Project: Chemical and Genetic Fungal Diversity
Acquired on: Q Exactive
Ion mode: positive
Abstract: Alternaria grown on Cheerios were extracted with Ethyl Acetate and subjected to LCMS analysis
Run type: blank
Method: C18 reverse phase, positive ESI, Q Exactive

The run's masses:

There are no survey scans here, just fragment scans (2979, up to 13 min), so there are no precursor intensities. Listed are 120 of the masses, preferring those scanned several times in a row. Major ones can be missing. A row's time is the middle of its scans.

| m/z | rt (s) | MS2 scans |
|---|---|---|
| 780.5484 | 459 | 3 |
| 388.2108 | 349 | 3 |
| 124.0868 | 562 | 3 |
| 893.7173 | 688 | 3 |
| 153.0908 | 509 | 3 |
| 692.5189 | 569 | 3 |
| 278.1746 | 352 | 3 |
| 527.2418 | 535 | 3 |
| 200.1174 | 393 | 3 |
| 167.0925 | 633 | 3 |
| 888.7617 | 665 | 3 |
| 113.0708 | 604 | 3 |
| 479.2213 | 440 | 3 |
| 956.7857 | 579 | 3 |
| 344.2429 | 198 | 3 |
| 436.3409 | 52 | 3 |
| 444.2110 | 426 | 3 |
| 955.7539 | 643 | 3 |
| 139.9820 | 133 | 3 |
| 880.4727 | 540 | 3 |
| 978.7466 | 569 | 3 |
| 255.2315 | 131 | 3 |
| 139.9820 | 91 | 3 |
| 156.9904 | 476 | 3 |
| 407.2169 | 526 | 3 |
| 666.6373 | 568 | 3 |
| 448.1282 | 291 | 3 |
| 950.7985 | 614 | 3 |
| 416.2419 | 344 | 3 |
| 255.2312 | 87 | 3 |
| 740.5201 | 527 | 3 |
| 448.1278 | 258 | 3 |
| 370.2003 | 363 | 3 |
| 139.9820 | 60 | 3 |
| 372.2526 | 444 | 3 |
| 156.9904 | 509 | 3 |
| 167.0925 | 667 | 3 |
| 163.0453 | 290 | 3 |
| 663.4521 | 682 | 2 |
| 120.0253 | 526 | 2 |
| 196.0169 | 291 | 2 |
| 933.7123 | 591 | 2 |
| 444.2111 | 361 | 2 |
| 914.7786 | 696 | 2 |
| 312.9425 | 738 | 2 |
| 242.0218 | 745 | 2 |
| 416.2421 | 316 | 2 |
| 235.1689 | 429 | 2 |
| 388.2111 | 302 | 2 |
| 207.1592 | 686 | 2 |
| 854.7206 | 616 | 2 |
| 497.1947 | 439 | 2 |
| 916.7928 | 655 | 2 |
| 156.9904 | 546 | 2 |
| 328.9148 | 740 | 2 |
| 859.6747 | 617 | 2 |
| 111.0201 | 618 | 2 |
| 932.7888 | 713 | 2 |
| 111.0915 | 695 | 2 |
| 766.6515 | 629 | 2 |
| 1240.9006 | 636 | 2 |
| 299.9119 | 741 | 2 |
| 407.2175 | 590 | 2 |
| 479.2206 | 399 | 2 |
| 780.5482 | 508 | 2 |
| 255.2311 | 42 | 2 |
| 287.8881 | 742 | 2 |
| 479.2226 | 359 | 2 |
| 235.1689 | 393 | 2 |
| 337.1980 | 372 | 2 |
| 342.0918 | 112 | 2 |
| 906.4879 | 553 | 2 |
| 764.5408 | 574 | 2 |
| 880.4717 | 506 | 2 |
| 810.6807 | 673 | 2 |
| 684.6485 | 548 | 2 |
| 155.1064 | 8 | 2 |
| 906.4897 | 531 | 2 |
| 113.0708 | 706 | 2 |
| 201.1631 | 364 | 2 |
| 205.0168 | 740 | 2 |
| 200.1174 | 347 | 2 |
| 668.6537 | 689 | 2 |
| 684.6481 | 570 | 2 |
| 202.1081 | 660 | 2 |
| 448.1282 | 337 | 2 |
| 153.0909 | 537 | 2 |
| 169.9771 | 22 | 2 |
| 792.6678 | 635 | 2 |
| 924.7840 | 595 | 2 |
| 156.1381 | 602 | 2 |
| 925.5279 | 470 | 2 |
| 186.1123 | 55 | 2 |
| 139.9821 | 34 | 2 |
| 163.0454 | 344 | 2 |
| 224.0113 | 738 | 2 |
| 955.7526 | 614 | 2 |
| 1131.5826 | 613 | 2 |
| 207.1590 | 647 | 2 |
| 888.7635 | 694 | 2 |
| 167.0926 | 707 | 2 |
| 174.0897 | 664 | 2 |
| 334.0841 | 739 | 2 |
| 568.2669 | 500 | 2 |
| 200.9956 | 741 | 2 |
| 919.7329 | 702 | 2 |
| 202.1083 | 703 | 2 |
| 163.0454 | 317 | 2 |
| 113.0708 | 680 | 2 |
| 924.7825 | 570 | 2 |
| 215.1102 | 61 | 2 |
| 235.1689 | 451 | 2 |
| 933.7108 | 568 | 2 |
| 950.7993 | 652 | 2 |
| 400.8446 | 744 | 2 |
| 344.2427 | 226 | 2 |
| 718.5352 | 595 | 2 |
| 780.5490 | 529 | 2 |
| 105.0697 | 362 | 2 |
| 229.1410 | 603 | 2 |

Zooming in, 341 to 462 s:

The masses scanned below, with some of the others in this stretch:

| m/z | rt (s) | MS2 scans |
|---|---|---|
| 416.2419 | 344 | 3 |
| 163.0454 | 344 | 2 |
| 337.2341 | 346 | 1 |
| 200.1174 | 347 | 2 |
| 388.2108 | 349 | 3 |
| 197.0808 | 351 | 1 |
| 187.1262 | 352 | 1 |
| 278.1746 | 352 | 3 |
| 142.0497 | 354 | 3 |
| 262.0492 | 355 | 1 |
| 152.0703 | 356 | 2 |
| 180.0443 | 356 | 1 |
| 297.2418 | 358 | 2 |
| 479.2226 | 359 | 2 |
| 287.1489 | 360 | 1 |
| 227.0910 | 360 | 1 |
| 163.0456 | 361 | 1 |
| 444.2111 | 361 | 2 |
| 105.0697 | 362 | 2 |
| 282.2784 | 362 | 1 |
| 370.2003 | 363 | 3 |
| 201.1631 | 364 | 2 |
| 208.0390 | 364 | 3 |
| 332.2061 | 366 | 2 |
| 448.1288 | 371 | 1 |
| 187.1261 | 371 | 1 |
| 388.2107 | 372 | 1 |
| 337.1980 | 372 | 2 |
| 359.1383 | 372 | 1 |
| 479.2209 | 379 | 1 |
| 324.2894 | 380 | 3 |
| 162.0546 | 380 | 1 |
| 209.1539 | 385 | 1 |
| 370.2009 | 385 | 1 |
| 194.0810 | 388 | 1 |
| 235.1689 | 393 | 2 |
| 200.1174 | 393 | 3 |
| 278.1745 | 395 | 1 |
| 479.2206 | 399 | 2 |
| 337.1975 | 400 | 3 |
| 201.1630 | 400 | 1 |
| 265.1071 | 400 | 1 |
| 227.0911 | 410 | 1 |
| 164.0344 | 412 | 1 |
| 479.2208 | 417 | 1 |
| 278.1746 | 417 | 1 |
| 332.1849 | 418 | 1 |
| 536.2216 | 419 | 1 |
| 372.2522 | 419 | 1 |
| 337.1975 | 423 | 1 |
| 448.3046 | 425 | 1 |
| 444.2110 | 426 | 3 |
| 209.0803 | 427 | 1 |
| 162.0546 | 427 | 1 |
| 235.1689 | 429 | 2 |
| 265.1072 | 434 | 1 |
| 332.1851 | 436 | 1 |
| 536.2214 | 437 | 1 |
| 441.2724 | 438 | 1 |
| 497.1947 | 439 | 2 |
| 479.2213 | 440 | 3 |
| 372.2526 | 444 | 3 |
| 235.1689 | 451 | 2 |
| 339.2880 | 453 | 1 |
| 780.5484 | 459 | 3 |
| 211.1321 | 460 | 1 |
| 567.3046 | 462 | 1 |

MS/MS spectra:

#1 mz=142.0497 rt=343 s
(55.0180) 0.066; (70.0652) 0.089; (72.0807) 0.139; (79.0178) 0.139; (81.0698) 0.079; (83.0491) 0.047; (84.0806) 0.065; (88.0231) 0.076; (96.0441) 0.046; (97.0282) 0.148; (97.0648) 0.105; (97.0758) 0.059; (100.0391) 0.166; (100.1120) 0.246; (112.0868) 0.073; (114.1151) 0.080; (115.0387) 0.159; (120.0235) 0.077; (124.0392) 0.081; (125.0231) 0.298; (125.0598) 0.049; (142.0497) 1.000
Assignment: Ion formula C6H8NO3+; adduct and structure open. A better scan would help confirm this.
Assigned peaks: 55.0180 C3H3O+; 70.0652 C4H8N+; 79.0178 C5H3O+; 83.0491 C5H7O+; 96.0441 C5H6NO+; 97.0282 C5H5O2+; 100.0391 C4H6NO2+; 115.0387 C5H7O3+; 124.0392 C6H6NO2+; 125.0231 C6H5O3+; 142.0497 precursor

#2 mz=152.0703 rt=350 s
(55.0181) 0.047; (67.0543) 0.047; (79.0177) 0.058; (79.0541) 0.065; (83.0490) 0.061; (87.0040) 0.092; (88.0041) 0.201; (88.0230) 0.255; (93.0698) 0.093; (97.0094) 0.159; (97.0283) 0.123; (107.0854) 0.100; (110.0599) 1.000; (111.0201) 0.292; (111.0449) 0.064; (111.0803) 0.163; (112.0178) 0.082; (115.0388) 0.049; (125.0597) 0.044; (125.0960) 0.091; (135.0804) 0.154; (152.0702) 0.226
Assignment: Ion C8H10NO2+, likely [M+H]+ of C8H9NO2; structure open.

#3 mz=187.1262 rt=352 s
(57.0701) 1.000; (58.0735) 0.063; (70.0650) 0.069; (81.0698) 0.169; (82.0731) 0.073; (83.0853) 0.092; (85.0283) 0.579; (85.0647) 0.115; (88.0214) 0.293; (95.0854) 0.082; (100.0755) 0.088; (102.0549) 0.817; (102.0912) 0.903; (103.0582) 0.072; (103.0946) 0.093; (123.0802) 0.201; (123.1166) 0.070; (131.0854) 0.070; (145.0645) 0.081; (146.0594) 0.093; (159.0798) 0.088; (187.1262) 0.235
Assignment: Best ion formula, uncertain: C9H19N2S+. The call may need more than this one scan. Some main peaks are unassigned, so the spectrum may be mixed.

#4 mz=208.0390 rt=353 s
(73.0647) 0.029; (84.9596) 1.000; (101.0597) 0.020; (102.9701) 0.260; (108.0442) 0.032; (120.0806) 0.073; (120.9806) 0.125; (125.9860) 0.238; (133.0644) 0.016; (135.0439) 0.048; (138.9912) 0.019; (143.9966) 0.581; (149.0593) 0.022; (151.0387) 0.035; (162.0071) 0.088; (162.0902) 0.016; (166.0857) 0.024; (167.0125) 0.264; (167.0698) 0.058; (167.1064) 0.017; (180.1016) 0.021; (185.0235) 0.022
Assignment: Reads as inorganic or metal-containing ion. A better scan would help confirm this.

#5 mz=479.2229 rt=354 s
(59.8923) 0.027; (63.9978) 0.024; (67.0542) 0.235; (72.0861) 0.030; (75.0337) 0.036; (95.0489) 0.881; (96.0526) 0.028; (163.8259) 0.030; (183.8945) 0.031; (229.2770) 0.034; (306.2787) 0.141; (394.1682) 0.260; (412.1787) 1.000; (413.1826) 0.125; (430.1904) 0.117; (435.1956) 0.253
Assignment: By mass alone: 95.0489 C6H7O+, 67.0542 C5H7+.

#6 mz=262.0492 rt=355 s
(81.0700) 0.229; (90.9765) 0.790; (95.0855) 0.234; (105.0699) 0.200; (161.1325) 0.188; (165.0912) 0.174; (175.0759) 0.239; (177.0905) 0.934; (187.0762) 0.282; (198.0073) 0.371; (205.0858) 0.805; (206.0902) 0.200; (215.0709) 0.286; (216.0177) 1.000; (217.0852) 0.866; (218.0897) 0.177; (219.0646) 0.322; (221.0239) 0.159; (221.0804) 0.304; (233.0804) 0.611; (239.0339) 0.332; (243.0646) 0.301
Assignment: Likely calcium adduct ion: CaC7H15N4O2Cl+.

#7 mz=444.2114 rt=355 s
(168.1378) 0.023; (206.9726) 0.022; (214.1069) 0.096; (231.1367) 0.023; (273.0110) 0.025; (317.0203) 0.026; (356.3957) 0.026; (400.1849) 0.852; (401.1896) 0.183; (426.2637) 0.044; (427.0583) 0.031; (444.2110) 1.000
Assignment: Formula candidates: C23H30N3O6+ 0.26.

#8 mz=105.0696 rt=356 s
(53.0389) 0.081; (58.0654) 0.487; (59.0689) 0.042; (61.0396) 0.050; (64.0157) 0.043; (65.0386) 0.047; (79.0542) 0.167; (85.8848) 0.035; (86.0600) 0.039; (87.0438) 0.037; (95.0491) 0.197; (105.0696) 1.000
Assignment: Ion formula C8H9+; adduct and structure open.

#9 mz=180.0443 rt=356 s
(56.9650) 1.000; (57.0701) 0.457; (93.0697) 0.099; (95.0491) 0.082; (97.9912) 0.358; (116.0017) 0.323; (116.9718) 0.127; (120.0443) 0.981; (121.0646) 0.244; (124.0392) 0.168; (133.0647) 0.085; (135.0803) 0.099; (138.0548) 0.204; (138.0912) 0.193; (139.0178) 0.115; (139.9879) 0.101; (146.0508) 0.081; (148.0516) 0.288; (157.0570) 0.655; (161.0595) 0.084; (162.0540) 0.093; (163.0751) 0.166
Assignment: Likely calcium adduct ion: CaC6H10N3O+. A better scan would help confirm this.

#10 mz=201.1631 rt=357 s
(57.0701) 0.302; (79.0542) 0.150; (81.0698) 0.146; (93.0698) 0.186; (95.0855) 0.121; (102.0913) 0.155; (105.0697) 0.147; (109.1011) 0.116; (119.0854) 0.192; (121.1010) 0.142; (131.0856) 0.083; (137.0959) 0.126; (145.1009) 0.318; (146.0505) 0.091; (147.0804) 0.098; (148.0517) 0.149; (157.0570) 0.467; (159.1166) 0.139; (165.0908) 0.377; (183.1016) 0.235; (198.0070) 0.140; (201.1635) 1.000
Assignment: Best ion formula, uncertain: C15H21+.
Assigned peaks: 57.0701 C4H9+; 79.0542 C6H7+; 81.0698 C6H9+; 93.0698 C7H9+; 95.0855 C7H11+; 105.0697 C8H9+; 109.1011 C8H13+; 119.0854 C9H11+; 121.1010 C9H13+; 131.0856 C10H11+; 145.1009 C11H13+; 159.1166 C12H15+; 201.1635 precursor

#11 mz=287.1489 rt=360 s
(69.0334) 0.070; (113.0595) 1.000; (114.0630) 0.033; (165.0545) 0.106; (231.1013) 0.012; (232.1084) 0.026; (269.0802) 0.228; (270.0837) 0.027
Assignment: [M+H]+ of C14H22O6; best candidate, uncertain: C=C(C)C(=O)OCCOCCOCCOC(=O)C(=C)C.
Chance of each structure for C14H22O6 [M+H]+: C=C(C)C(=O)OCCOCCOCCOC(=O)C(=C)C (0.68); something else (0.32)
Assigned peaks: 69.0334 C4H5O+; 113.0595 C6H9O2+

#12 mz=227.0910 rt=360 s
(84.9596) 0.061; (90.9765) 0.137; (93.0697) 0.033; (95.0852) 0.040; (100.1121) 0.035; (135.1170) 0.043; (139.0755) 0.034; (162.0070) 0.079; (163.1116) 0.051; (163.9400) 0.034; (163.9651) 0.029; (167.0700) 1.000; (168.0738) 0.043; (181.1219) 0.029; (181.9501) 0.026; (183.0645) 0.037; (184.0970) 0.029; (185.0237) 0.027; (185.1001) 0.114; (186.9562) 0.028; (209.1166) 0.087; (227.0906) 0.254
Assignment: Ion C11H15O5+, likely [M+H]+ of C11H14O5; structure open. A better scan would help confirm this.
Assigned peaks: 167.0700 C9H11O3+; 227.0906 precursor

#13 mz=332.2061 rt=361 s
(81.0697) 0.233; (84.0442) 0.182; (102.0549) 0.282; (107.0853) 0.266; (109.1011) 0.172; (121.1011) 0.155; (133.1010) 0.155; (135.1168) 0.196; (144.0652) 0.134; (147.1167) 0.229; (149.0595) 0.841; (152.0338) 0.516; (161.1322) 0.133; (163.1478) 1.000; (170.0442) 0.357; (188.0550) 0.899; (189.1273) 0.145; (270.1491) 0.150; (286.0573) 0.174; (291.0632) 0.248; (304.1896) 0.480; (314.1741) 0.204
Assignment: Best ion formula, uncertain: C16H30NO6+. The call may need more than this one scan.
Assigned peaks: 81.0697 C6H9+; 107.0853 C8H11+; 109.1011 C8H13+; 121.1011 C9H13+; 133.1010 C10H13+; 135.1168 C10H15+; 147.1167 C11H15+; 149.0595 C9H9O2+; 152.0338 C7H6NO3+; 161.1322 C12H17+; 163.1478 C12H19+; 170.0442 C7H8NO4+; 188.0550 C7H10NO5+; 189.1273 C13H17O+

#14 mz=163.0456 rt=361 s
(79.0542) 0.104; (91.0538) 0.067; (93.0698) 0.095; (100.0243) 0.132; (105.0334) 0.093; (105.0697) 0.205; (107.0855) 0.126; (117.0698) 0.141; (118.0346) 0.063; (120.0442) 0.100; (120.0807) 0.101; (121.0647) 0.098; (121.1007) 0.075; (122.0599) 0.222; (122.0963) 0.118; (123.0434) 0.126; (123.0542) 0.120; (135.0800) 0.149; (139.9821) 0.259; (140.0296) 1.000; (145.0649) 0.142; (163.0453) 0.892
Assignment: By mass alone: 117.0698 C9H9+, 91.0538 C7H7+.

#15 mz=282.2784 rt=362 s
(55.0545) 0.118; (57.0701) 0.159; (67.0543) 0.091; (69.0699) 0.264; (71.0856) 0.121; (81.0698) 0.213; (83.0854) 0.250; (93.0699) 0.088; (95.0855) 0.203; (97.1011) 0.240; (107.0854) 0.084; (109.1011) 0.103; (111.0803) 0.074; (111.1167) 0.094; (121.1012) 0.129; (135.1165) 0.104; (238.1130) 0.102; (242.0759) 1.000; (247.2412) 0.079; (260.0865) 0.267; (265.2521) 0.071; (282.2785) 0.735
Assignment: Ion formula C18H36NO+; adduct and structure open.
Assigned peaks: 55.0545 C4H7+; 57.0701 C4H9+; 67.0543 C5H7+; 69.0699 C5H9+; 71.0856 C5H11+; 81.0698 C6H9+; 83.0854 C6H11+; 93.0699 C7H9+; 95.0855 C7H11+; 97.1011 C7H13+; 107.0854 C8H11+; 109.1011 C8H13+; 111.0803 C7H11O+; 111.1167 C8H15+; 121.1012 C9H13+; 135.1165 C10H15+; 247.2412 C18H31+; 265.2521 C18H33O+; 282.2785 precursor

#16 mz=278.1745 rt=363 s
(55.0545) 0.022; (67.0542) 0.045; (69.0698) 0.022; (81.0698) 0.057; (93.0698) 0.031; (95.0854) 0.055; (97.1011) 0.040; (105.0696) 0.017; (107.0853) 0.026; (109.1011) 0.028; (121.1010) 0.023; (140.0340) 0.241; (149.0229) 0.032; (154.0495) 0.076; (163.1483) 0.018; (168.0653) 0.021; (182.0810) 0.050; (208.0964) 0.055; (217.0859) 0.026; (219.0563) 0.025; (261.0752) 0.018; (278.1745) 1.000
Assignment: Ion C16H24NO3+, likely [M+H]+ of C16H23NO3; structure open.
Chance of each structure for C16H23NO3 [M+H]+: Cordypyridone B, C=CC1(C)CC(C)CC(C)C1c1c(O)ccn(O)c1=O (0.33); CC1CC(C)C2c3c(ccn(O)c3=O)OC(C)C2(C)C1 (0.16); C=CCC1CC(C)CC(C)C1c1c(O)ccn(O)c1=O (0.12); Hypocrellutin A, CC1CC(C)C2c3c(ccn(O)c3=O)OC(C)(C1)C2C (0.10); something else (0.29)
Assigned peaks: 55.0545 C4H7+; 67.0542 C5H7+; 69.0698 C5H9+; 81.0698 C6H9+; 93.0698 C7H9+; 95.0854 C7H11+; 97.1011 C7H13+; 105.0696 C8H9+; 107.0853 C8H11+; 109.1011 C8H13+; 121.1010 C9H13+; 140.0340 C6H6NO3+; 149.0229 C8H5O3+; 154.0495 C7H8NO3+; 163.1483 C12H19+; 168.0653 C8H10NO3+; 182.0810 C9H12NO3+; 208.0964 C11H14NO3+; 278.1745 precursor

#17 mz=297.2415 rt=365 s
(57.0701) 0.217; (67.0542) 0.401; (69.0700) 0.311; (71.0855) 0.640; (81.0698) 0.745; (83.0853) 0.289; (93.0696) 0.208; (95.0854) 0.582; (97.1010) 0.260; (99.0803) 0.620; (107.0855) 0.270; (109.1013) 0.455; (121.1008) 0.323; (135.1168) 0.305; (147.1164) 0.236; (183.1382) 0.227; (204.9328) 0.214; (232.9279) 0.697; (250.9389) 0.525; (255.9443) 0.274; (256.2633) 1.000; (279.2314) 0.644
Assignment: Ion formula C18H33O3+; adduct and structure open.
Assigned peaks: 57.0701 C4H9+; 67.0542 C5H7+; 69.0700 C5H9+; 71.0855 C5H11+; 81.0698 C6H9+; 83.0853 C6H11+; 93.0696 C7H9+; 95.0854 C7H11+; 97.1010 C7H13+; 99.0803 C6H11O+; 107.0855 C8H11+; 109.1013 C8H13+; 121.1008 C9H13+; 135.1168 C10H15+; 147.1164 C11H15+; 183.1382 C11H19O2+; 279.2314 C18H31O2+

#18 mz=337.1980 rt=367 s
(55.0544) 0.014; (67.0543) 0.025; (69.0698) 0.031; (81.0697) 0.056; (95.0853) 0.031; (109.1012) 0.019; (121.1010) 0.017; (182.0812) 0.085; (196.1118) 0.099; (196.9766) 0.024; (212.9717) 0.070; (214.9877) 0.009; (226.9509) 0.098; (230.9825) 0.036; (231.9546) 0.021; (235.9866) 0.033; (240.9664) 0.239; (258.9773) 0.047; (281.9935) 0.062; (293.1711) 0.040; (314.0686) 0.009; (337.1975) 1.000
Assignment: Best ion formula, uncertain: C15H25N6O3+. A better scan would help confirm this.

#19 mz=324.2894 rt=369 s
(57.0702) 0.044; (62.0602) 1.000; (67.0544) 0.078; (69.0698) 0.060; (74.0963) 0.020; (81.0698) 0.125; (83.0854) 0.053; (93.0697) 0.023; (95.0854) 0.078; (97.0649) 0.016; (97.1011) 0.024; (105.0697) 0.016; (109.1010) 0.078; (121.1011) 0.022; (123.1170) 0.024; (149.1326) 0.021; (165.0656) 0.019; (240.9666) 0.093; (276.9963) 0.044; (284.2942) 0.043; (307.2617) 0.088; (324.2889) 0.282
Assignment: Probably NAE 18:2, C20H37NO2, as [M+H]+.
Assigned peaks: 57.0702 C4H9+; 62.0602 C2H8NO+; 67.0544 C5H7+; 69.0698 C5H9+; 81.0698 C6H9+; 83.0854 C6H11+; 95.0854 C7H11+; 109.1010 C8H13+; 307.2617 C20H35O2+; 324.2889 precursor

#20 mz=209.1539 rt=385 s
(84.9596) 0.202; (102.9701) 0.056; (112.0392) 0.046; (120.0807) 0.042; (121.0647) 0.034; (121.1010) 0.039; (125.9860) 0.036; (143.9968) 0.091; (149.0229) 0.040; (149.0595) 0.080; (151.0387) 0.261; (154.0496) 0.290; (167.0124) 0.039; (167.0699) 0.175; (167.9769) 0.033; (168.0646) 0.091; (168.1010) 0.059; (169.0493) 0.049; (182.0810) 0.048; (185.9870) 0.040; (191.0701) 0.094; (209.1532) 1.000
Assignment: By mass alone: 121.1010 C9H13+, 121.0647 C8H9O+.

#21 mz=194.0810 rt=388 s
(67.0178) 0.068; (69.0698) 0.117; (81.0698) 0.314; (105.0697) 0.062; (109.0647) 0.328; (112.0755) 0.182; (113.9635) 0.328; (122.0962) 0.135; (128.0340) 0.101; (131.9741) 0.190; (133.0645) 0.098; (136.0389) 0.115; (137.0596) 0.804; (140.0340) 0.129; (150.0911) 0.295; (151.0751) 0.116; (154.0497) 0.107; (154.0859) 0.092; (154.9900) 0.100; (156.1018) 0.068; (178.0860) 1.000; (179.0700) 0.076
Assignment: Ion formula C10H12NO3+; adduct and structure open.
Assigned peaks: 67.0178 C4H3O+; 69.0698 C5H9+; 81.0698 C6H9+; 105.0697 C8H9+; 109.0647 C7H9O+; 112.0755 C6H10NO+; 122.0962 C8H12N+; 128.0340 C5H6NO3+; 133.0645 C9H9O+; 136.0389 C7H6NO2+; 137.0596 C8H9O2+; 140.0340 C6H6NO3+; 150.0911 C9H12NO+; 151.0751 C9H11O2+; 154.0497 C7H8NO3+

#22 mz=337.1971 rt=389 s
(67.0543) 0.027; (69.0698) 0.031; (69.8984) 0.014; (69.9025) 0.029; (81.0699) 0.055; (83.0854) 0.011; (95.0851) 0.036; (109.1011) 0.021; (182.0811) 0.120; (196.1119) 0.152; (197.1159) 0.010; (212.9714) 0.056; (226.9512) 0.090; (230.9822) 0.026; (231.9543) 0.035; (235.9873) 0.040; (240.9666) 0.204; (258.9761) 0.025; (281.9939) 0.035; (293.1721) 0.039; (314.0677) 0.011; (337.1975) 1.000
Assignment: By mass alone: 109.1011 C8H13+, 95.0851 C7H11+, 83.0854 C6H11+, 81.0699 C6H9+, 69.0698 C5H9+, 67.0543 C5H7+.

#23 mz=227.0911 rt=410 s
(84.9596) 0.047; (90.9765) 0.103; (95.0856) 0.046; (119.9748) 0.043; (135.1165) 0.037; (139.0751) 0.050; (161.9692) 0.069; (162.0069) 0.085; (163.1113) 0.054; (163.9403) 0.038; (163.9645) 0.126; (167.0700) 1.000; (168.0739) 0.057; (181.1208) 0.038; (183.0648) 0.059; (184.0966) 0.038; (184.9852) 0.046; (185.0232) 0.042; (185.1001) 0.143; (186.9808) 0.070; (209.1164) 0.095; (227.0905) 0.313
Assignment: Ion C11H15O5+, likely [M+H]+ of C11H14O5; structure open.
Assigned peaks: 95.0856 C7H11+; 139.0751 C8H11O2+; 167.0700 C9H11O3+; 183.0648 C9H11O4+; 227.0905 precursor

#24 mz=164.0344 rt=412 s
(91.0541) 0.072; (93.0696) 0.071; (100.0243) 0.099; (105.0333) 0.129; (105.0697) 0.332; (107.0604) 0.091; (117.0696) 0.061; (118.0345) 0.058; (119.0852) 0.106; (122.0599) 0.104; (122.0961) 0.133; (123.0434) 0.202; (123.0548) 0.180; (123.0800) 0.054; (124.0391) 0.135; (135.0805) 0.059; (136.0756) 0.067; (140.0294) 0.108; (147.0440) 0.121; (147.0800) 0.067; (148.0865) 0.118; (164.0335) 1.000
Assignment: By mass alone: 124.0391 C6H6NO2+.

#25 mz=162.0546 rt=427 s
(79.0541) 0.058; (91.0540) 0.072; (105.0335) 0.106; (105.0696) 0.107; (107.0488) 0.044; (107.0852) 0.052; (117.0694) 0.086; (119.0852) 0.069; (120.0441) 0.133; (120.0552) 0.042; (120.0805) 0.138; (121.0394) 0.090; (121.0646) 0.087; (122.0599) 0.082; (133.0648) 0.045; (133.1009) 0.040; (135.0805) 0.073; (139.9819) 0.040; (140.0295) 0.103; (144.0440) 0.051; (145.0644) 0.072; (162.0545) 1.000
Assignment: Best ion formula, uncertain: C9H8NO2+.

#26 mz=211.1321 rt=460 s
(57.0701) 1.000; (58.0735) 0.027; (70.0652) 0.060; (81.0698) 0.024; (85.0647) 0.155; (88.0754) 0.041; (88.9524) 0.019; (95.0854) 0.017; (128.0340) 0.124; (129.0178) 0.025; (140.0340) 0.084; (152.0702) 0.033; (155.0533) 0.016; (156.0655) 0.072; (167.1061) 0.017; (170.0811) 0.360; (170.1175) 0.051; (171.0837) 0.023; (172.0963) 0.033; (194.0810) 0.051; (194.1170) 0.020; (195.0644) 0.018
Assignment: Best ion formula, uncertain: C12H19O3+.
Assigned peaks: 57.0701 C4H9+; 85.0647 C5H9O+

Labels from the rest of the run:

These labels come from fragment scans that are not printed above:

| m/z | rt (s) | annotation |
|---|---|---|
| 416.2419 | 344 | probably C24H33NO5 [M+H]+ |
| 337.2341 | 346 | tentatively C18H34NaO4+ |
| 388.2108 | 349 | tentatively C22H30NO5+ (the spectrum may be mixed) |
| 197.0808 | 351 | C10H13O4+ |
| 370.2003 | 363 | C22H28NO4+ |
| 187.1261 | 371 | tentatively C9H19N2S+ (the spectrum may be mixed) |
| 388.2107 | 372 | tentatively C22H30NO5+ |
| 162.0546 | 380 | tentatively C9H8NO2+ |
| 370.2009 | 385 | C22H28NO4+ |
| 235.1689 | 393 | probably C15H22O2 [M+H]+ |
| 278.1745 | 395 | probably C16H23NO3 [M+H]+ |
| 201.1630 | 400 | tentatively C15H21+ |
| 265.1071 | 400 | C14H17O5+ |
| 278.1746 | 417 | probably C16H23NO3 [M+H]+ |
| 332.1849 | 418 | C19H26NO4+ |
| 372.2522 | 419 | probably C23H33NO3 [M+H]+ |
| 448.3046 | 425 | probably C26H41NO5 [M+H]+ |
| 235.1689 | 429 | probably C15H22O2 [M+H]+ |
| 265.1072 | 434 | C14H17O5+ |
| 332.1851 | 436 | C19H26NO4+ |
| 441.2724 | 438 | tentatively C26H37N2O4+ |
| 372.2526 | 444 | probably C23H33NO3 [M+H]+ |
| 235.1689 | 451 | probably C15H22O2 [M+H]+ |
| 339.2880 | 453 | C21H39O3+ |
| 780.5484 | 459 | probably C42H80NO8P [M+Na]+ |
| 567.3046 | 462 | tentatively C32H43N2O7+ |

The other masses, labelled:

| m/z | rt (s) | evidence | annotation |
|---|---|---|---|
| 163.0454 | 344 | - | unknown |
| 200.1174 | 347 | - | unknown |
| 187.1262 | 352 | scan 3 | tentatively C9H19N2S+ (the spectrum may be mixed) |
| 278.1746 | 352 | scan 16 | probably C16H23NO3 [M+H]+ |
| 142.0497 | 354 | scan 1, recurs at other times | probably C6H8NO3+ (perhaps background, or a peak's tail) |
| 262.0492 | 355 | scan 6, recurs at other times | probably a calcium adduct ion (perhaps background, or a peak's tail) |
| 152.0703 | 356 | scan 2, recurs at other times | probably C8H9NO2 [M+H]+ (perhaps background, or a peak's tail) |
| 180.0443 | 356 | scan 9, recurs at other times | probably a calcium adduct ion (perhaps background, or a peak's tail) |
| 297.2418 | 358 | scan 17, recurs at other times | C18H33O3+ (perhaps background, or a peak's tail) |
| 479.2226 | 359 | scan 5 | unknown |
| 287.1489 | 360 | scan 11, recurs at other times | tentatively C=C(C)C(=O)OCCOCCOCCOC(=O)C(=C)C, C14H22O6 [M+H]+, usually a lab contaminant (perhaps background, or a peak's tail) |
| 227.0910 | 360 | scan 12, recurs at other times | probably C11H14O5 [M+H]+ (perhaps background, or a peak's tail) |
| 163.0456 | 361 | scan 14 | unknown |
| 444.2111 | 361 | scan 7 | unknown |
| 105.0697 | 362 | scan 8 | probably C8H9+ |
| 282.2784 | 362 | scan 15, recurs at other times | C18H36NO+ (perhaps background, or a peak's tail) |
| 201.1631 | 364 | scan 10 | tentatively C15H21+ |
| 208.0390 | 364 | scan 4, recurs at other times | probably an inorganic or metal-containing ion (perhaps background, or a peak's tail) |
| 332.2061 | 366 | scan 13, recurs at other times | tentatively C16H30NO6+ (perhaps background, or a peak's tail) |
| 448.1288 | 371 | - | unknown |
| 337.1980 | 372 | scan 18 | tentatively C15H25N6O3+ |
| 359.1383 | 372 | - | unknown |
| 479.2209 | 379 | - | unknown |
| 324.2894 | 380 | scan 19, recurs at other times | likely NAE 18:2, C20H37NO2 [M+H]+ (perhaps background, or a peak's tail) |
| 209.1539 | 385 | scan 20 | unknown |
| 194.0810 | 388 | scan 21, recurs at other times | C10H12NO3+ (perhaps background, or a peak's tail) |
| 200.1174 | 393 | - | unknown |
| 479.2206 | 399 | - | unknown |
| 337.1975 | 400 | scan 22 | unknown |
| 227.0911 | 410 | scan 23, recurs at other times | probably C11H14O5 [M+H]+ (perhaps background, or a peak's tail) |
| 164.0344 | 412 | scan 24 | unknown |
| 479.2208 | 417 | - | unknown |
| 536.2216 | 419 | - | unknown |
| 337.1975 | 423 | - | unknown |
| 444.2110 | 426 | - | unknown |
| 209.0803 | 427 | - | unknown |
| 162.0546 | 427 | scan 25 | tentatively C9H8NO2+ |
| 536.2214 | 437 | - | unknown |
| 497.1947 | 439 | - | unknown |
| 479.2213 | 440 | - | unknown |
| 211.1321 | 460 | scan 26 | tentatively C12H19O3+ |